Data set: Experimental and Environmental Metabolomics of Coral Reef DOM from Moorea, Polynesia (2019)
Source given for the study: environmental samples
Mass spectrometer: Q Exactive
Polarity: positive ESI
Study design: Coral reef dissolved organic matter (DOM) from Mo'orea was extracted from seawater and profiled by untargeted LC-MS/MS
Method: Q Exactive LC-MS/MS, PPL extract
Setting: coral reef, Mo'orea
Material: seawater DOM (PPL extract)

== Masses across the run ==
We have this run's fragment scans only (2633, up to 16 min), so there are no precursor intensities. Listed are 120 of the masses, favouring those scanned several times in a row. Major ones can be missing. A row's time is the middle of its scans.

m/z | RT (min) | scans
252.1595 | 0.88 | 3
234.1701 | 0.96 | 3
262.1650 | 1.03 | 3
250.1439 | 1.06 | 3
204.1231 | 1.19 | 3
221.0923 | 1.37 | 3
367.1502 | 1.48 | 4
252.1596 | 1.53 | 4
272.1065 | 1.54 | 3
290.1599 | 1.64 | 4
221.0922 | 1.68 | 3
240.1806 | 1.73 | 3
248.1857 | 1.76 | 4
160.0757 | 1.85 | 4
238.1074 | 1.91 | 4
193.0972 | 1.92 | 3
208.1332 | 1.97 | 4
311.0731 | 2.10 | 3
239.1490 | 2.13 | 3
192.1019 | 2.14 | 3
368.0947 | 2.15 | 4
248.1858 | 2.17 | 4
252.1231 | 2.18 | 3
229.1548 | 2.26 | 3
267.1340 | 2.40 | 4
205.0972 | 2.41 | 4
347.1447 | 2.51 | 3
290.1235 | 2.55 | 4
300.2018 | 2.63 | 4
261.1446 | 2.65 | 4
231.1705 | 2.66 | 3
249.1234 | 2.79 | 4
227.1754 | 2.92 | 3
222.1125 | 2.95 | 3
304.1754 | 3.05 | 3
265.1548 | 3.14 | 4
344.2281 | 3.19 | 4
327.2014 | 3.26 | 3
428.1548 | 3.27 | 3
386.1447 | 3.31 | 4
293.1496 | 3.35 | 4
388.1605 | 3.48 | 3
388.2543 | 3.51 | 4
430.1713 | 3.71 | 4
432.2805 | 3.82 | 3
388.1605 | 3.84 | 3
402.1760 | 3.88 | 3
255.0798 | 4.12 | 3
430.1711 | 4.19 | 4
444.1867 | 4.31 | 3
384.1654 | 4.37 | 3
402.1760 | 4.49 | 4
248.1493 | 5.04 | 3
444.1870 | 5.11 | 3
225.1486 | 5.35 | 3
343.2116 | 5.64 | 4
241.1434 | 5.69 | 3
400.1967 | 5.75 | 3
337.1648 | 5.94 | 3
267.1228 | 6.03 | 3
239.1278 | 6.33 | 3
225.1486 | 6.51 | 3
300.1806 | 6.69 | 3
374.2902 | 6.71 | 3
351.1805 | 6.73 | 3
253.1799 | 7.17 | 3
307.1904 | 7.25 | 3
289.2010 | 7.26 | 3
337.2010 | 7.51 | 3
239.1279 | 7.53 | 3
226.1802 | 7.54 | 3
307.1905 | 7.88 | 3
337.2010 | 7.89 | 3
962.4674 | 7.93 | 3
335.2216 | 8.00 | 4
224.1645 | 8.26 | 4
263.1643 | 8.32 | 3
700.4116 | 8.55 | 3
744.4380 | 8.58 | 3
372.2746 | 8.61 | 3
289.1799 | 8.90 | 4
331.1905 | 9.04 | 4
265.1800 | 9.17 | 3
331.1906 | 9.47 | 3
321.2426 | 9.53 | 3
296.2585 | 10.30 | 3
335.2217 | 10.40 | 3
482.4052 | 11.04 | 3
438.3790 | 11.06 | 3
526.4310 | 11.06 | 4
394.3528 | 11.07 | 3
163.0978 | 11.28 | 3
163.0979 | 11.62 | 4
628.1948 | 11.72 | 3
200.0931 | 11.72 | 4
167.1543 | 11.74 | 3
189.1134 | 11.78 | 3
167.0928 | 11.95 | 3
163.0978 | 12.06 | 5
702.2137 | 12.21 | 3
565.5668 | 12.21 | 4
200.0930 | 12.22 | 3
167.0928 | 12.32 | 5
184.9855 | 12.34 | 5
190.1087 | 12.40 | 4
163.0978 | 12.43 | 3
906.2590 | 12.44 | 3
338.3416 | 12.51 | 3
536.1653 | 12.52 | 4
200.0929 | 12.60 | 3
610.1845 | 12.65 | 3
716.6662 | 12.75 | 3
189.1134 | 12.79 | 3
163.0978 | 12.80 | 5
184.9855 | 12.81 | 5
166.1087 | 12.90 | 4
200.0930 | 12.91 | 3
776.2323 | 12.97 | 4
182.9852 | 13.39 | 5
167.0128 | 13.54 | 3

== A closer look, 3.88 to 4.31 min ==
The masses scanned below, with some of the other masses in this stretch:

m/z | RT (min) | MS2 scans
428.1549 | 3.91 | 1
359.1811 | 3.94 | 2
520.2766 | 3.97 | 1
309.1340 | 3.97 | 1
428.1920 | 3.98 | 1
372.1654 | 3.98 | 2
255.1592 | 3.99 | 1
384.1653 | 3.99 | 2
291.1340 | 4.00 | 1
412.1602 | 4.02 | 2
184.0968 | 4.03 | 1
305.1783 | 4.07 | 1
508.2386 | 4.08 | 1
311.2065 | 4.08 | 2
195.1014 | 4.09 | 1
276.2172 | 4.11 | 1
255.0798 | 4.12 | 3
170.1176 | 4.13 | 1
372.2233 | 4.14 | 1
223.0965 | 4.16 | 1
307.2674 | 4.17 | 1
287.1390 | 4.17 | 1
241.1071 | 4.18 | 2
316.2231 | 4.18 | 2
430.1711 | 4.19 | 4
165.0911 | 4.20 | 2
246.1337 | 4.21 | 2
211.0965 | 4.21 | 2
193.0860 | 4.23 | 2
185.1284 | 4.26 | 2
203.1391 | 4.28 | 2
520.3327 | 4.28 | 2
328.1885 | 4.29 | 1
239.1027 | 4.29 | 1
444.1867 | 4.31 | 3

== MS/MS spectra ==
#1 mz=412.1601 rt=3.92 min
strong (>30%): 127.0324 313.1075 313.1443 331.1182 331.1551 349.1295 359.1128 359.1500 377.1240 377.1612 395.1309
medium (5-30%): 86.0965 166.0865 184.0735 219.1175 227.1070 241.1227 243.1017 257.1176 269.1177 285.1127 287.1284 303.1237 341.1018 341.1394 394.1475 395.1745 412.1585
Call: The ion is C19H26NO9+. Confidence 0.99.
Peaks:
- 412.1585 = C19H26NO9+ (precursor)
- 377.1240 = C19H21O8+ (loss of H2O + NH3)
- 359.1128 = C19H19O7+ (loss of 2 H2O + NH3)
- 341.1018 = C19H17O6+
- 331.1182 = C18H19O6+
- 313.1075 = C18H17O5+
- 303.1237 = C17H19O5+
- 287.1284 = C17H19O4+
- 285.1127 = C17H17O4+
- 269.1177 = C17H17O3+
- 257.1176 = C16H17O3+
- 243.1017 = C15H15O3+
- 241.1227 = C16H17O2+
- 227.1070 = C15H15O2+
- 219.1175 = C17H15+
- 166.0865 = C9H12NO2+

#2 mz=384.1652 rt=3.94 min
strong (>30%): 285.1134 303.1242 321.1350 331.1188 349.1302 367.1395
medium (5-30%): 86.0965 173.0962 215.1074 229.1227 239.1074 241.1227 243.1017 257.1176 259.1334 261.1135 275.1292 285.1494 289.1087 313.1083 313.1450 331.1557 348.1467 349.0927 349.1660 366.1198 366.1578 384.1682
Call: Likely formula C18H22O8 ([M+NH4]+, ion C18H26NO8+).

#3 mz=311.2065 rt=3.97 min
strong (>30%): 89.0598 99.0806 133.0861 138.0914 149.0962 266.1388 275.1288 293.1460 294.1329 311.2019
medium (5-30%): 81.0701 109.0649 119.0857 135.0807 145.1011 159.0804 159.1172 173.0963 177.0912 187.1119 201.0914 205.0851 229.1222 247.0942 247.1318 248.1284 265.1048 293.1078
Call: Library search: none. No formula scored well. Fragments with one fitting formula: 138.0914 C8H12NO+, 133.0861 C6H13O3+, 109.0649 C7H9O+, 99.0806 C6H11O+, 89.0598 C4H9O2+, 81.0701 C6H9+.

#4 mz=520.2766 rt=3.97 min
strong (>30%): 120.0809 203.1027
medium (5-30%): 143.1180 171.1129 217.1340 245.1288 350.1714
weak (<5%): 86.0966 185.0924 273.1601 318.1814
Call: Likely formula C25H37N5O7 ([M+H]+, ion C25H38N5O7+). Confidence 1.00.
Peaks:
- 350.1714 = C17H24N3O5+
- 245.1288 = C14H17N2O2+
- 217.1340 = C13H17N2O+
- 203.1027 = C8H15N2O4+
- 171.1129 = C8H15N2O2+
- 143.1180 = C7H15N2O+
- 120.0809 = C8H10N+

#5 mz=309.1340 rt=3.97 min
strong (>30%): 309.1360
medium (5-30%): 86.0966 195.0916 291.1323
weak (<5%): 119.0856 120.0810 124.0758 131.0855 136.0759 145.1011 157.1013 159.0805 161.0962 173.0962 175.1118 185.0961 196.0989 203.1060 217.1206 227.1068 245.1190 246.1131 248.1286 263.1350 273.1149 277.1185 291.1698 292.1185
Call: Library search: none. No formula scored well. Neutral losses: CH2O2 + H2O to 245.1190. Fragments with one fitting formula: 157.1013 C12H13+, 145.1011 C11H13+, 136.0759 C8H10NO+, 131.0855 C10H11+, 124.0758 C7H10NO+, 120.0810 C8H10N+, 119.0856 C9H11+, 86.0966 C5H12N+.

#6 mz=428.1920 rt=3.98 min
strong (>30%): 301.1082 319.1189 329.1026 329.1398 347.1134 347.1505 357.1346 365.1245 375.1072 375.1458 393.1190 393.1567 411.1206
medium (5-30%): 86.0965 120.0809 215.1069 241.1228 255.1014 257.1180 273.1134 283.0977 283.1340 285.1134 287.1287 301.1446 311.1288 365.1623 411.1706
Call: The ion is C20H30NO9+.

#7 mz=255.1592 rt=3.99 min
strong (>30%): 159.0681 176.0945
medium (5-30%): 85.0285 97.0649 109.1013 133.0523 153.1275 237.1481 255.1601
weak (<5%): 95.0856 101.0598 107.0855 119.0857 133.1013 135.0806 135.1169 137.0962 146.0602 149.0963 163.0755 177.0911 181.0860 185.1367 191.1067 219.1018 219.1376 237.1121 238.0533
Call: The ion is C14H23O4+. This scan alone may not settle the call. Much of the strong signal is not assigned to this ion.

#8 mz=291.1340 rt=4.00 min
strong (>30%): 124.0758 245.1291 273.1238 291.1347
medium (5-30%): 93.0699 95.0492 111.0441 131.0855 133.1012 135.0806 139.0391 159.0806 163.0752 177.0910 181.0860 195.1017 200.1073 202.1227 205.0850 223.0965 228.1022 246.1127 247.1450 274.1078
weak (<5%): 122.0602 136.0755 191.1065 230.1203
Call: The ion is C15H19N2O4+. Confidence 0.99.
Peaks:
- 291.1347 = C15H19N2O4+ (precursor)
- 274.1078 = C15H16NO4+ (loss of NH3)
- 273.1238 = C15H17N2O3+ (loss of H2O)
- 247.1450 = C14H19N2O2+ (loss of CO2)
- 246.1127 = C14H16NO3+ (loss of CH3NO)
- 245.1291 = C14H17N2O2+ (loss of CH2O2)
- 228.1022 = C14H14NO2+ (loss of CH5NO2)
- 223.0965 = C12H15O4+ (loss of C3H4N2)
- 202.1227 = C13H16NO+ (loss of C2H3NO3)
- 200.1073 = C13H14NO+ (loss of C2H5NO3)
- 195.1017 = C11H15O3+ (loss of C4H4N2O)
- 191.1065 = C12H15O2+
- 181.0860 = C10H13O3+
- 177.0910 = C11H13O2+
- 163.0752 = C10H11O2+
- 159.0806 = C11H11O+
- 139.0391 = C7H7O3+
- 136.0755 = C8H10NO+
- 135.0806 = C9H11O+
- 133.1012 = C10H13+
- 131.0855 = C10H11+
- 124.0758 = C7H10NO+
- 122.0602 = C7H8NO+
- 111.0441 = C6H7O2+
- 95.0492 = C6H7O+
- 93.0699 = C7H9+

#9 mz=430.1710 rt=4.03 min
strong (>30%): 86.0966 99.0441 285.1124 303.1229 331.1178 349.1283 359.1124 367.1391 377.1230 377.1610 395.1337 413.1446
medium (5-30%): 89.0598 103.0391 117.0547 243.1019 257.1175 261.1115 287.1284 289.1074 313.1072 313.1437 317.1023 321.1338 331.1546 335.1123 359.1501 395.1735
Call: The ion is C19H28NO10+. Confidence 1.00.
Peaks:
- 413.1446 = C19H25O10+ (loss of NH3)
- 395.1337 = C19H23O9+ (loss of H2O + NH3)
- 377.1230 = C19H21O8+ (loss of 2 H2O + NH3)
- 367.1391 = C18H23O8+ (loss of CH5NO2)
- 359.1124 = C19H19O7+
- 349.1283 = C18H21O7+
- 335.1123 = C17H19O7+
- 331.1178 = C18H19O6+
- 321.1338 = C17H21O6+
- 317.1023 = C17H17O6+
- 313.1072 = C18H17O5+
- 303.1229 = C17H19O5+
- 289.1074 = C16H17O5+
- 287.1284 = C17H19O4+
- 285.1124 = C17H17O4+
- 261.1115 = C15H17O4+
- 257.1175 = C16H17O3+
- 117.0547 = C5H9O3+
- 103.0391 = C4H7O3+
- 99.0441 = C5H7O2+
- 89.0598 = C4H9O2+

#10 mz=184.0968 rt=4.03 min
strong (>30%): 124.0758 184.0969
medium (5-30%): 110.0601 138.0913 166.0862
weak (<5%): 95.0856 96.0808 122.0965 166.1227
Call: The ion is C9H14NO3+. Confidence 1.00.
Peaks:
- 184.0969 = C9H14NO3+ (precursor)
- 166.0862 = C9H12NO2+ (loss of H2O)
- 138.0913 = C8H12NO+ (loss of CH2O2)
- 124.0758 = C7H10NO+ (loss of C2H4O2)
- 122.0965 = C8H12N+ (loss of CH2O3)
- 110.0601 = C6H8NO+ (loss of C3H6O2)

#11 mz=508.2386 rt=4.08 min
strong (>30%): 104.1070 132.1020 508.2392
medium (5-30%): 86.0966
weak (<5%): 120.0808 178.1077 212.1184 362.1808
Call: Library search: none. Ranked ion formulas (unconfirmed): C22H38NO12+, score 0.90. Fragments with one fitting formula: 132.1020 C6H14NO2+, 104.1070 C5H14NO+, 86.0966 C5H12N+.

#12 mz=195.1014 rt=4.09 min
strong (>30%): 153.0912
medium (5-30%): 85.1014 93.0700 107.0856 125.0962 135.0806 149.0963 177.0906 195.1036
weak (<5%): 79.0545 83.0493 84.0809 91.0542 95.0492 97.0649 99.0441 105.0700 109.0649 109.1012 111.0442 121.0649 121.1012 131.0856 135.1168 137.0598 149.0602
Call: The ion is C11H15O3+. Confidence 1.00.
Peaks:
- 195.1036 = C11H15O3+ (precursor)
- 177.0906 = C11H13O2+ (loss of H2O)
- 153.0912 = C9H13O2+ (loss of C2H2O)
- 149.0963 = C10H13O+ (loss of CH2O2)
- 135.0806 = C9H11O+ (loss of C2H4O2)
- 131.0856 = C10H11+ (loss of CH2O2 + H2O)
- 125.0962 = C8H13O+ (loss of C3H2O2)
- 121.0649 = C8H9O+ (loss of C3H6O2)
- 107.0856 = C8H11+ (loss of C3H4O3)
- 93.0700 = C7H9+

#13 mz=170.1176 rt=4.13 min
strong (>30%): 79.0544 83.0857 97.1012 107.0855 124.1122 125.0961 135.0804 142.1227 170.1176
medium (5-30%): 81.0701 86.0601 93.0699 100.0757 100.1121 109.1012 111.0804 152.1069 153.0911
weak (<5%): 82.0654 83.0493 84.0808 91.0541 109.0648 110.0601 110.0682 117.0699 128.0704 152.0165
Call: The ion is C9H16NO2+. Confidence 1.00.
Candidates for C9H17NO3 [M+H-H2O]+, with the chance of each:
- 10% 9-amino-9-oxononanoic acid, NC(=O)CCCCCCCC(=O)O
- 90% other
Peaks:
- 170.1176 = C9H16NO2+ (precursor)
- 153.0911 = C9H13O2+ (loss of NH3)
- 152.1069 = C9H14NO+ (loss of H2O)
- 142.1227 = C8H16NO+ (loss of CO)
- 135.0804 = C9H11O+ (loss of H2O + NH3)
- 125.0961 = C8H13O+ (loss of CH3NO)
- 124.1122 = C8H14N+ (loss of CH2O2)
- 117.0699 = C9H9+ (loss of 2 H2O + NH3)
- 111.0804 = C7H11O+ (loss of C2H5NO)
- 109.1012 = C8H13+ (loss of CH3NO2)
- 107.0855 = C8H11+ (loss of CH5NO2)
- 100.1121 = C6H14N+ (loss of C3H2O2)
- 100.0757 = C5H10NO+ (loss of C4H6O)
- 97.1012 = C7H13+ (loss of C2H3NO2)
- 93.0699 = C7H9+ (loss of C2H7NO2)
- 91.0541 = C7H7+
- 86.0601 = C4H8NO+ (loss of C5H8O)
- 83.0857 = C6H11+ (loss of C3H5NO2)
- 83.0493 = C5H7O+ (loss of C4H9NO)
- 81.0701 = C6H9+ (loss of C3H7NO2)
- 79.0544 = C6H7+ (loss of C3H9NO2)

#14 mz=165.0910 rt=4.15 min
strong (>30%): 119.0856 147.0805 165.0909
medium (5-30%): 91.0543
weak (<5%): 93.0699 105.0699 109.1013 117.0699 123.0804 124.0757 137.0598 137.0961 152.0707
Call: The ion is C10H13O2+. Confidence 1.00.
Peaks:
- 165.0909 = C10H13O2+ (precursor)
- 147.0805 = C10H11O+ (loss of H2O)
- 119.0856 = C9H11+ (loss of CH2O2)
- 91.0543 = C7H7+ (loss of C3H6O2)

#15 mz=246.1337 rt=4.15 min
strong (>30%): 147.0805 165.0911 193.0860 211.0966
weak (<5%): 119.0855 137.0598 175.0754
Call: Likely formula C11H16O5 ([M+NH4]+, ion C11H20NO5+). Confidence 0.98.
Peaks:
- 211.0966 = C11H15O4+ (loss of H2O + NH3)
- 193.0860 = C11H13O3+ (loss of 2 H2O + NH3)
- 165.0911 = C10H13O2+
- 147.0805 = C10H11O+

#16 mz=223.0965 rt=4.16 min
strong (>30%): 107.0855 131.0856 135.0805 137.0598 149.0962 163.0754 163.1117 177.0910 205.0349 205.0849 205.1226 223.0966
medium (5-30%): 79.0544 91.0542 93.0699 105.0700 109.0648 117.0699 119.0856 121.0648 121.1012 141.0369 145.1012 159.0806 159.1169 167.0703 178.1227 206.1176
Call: The ion is C12H15O4+. Confidence 1.00.
Peaks:
- 223.0966 = C12H15O4+ (precursor)
- 177.0910 = C11H13O2+ (loss of CH2O2)
- 167.0703 = C9H11O3+ (loss of C3H4O)
- 163.0754 = C10H11O2+ (loss of C2H4O2)
- 159.0806 = C11H11O+ (loss of CH2O2 + H2O)
- 149.0962 = C10H13O+ (loss of C2H2O3)
- 145.1012 = C11H13+ (loss of CH2O4)
- 137.0598 = C8H9O2+ (loss of C4H6O2)
- 135.0805 = C9H11O+ (loss of C3H4O3)
- 131.0856 = C10H11+ (loss of C2H4O4)
- 121.1012 = C9H13+
- 121.0648 = C8H9O+
- 119.0856 = C9H11+
- 117.0699 = C9H9+
- 109.0648 = C7H9O+
- 107.0855 = C8H11+
- 105.0700 = C8H9+
- 93.0699 = C7H9+
- 91.0542 = C7H7+
- 79.0544 = C6H7+

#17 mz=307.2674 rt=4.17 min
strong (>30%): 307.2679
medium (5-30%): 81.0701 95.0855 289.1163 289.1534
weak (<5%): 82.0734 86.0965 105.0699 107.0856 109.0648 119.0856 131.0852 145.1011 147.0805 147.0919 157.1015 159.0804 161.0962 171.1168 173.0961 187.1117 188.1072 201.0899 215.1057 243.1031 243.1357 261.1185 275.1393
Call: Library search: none. No formula scored well. Fragments with one fitting formula: 107.0856 C8H11+, 105.0699 C8H9+, 95.0855 C7H11+, 86.0965 C5H12N+, 81.0701 C6H9+.

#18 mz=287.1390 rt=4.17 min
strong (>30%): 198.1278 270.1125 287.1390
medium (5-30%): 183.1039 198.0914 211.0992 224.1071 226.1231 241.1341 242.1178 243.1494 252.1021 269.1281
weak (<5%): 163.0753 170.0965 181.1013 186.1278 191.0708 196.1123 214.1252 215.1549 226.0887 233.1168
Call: Likely formula C16H18N2O3 ([M+H]+, ion C16H19N2O3+). Confidence 0.91.
Peaks:
- 287.1390 = C16H19N2O3+ (precursor)
- 270.1125 = C16H16NO3+ (loss of NH3)
- 269.1281 = C16H17N2O2+ (loss of H2O)
- 252.1021 = C16H14NO2+ (loss of H2O + NH3)
- 243.1494 = C15H19N2O+ (loss of CO2)
- 242.1178 = C15H16NO2+ (loss of CH3NO)
- 241.1341 = C15H17N2O+ (loss of CH2O2)
- 226.1231 = C15H16NO+ (loss of CH3NO2)
- 224.1071 = C15H14NO+ (loss of CH5NO2)
- 198.1278 = C14H16N+ (loss of C2H3NO3)
- 198.0914 = C13H12NO+ (loss of C3H7NO2)
- 196.1123 = C14H14N+ (loss of C2H5NO3)
- 186.1278 = C13H16N+

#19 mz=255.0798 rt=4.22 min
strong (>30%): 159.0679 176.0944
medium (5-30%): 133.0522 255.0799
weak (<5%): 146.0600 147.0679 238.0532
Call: Likely formula C11H14N2O3S ([M+H]+, ion C11H15N2O3S+). Confidence 0.92.
Peaks:
- 255.0799 = C11H15N2O3S+ (precursor)
- 176.0944 = C10H12N2O+•
- 159.0679 = C10H9NO+•
- 146.0600 = C9H8NO+
- 133.0522 = C8H7NO+•

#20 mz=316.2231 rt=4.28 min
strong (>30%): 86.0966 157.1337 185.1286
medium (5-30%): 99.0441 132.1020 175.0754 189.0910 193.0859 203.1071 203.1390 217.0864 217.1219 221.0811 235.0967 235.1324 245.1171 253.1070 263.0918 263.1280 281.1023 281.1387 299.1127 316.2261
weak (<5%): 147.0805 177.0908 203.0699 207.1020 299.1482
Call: Ion formula probably C15H30N3O4+. This ion alone may not settle the call. Confidence 0.54.
Peaks:
- 316.2261 = C15H30N3O4+ (precursor)
- 203.1390 = C9H19N2O3+
- 185.1286 = C9H17N2O2+
- 157.1337 = C8H17N2O+
- 147.0805 = C10H11O+
- 132.1020 = C6H14NO2+
- 99.0441 = C5H7O2+
- 86.0966 = C5H12N+

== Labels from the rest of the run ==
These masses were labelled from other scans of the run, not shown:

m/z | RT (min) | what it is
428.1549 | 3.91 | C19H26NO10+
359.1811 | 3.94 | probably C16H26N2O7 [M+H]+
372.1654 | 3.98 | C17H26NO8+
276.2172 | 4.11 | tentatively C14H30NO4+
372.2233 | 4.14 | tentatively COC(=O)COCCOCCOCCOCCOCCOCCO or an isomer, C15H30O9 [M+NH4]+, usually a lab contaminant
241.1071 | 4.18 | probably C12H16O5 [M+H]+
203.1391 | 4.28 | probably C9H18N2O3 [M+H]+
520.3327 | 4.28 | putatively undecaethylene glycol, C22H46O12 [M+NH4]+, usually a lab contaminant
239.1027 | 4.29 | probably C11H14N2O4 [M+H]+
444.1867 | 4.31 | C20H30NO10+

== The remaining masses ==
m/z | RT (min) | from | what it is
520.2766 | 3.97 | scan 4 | probably C25H37N5O7 [M+H]+
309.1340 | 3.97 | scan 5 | no label
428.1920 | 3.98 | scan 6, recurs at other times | probably C20H30NO9+ (perhaps background, or a peak's tail)
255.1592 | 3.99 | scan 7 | probably C14H23O4+ (the spectrum may be mixed)
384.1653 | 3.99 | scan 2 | probably C18H22O8 [M+NH4]+
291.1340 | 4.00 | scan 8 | C15H19N2O4+
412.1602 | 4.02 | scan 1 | C19H26NO9+
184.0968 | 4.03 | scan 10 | C9H14NO3+
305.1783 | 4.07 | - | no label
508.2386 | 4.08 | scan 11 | no label
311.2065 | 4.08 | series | probably an ethoxylated polymer, in a series with steps of C2H4O
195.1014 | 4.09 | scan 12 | C11H15O3+
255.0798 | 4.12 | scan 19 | probably C11H14N2O3S [M+H]+
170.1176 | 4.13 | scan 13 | C9H16NO2+
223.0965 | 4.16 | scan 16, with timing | probably [M+H-H2O]+ of the molecule that gives 241.1071 (C12H16O5)
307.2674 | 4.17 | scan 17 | no label
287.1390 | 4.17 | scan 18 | probably C16H18N2O3 [M+H]+
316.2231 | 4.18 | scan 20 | tentatively C15H30N3O4+
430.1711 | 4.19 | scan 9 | C19H28NO10+
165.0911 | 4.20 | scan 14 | C10H13O2+
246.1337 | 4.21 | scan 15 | probably C11H16O5 [M+NH4]+
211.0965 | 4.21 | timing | probably [M+H-H2O]+ of the molecule that gives 246.1337 (C11H16O5)
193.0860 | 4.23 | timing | probably [M+H-2H2O]+ of the molecule that gives 246.1337 (C11H16O5)
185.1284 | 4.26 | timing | probably [M+H-H2O]+ of the molecule that gives 203.1391 (C9H18N2O3)
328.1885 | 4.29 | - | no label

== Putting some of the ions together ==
- At 4.18 min, 2 masses probably come from one molecule, C12H16O5: 241.1071 [M+H]+ and 223.0965 [M+H-H2O]+.
- At 4.21 min, 3 masses probably come from one molecule, C11H16O5: 246.1337 [M+NH4]+, 211.0965 [M+H-H2O]+ and 193.0860 [M+H-2H2O]+.
- At 4.28 min, 2 masses probably come from one molecule, C9H18N2O3: 203.1391 [M+H]+ and 185.1284 [M+H-H2O]+.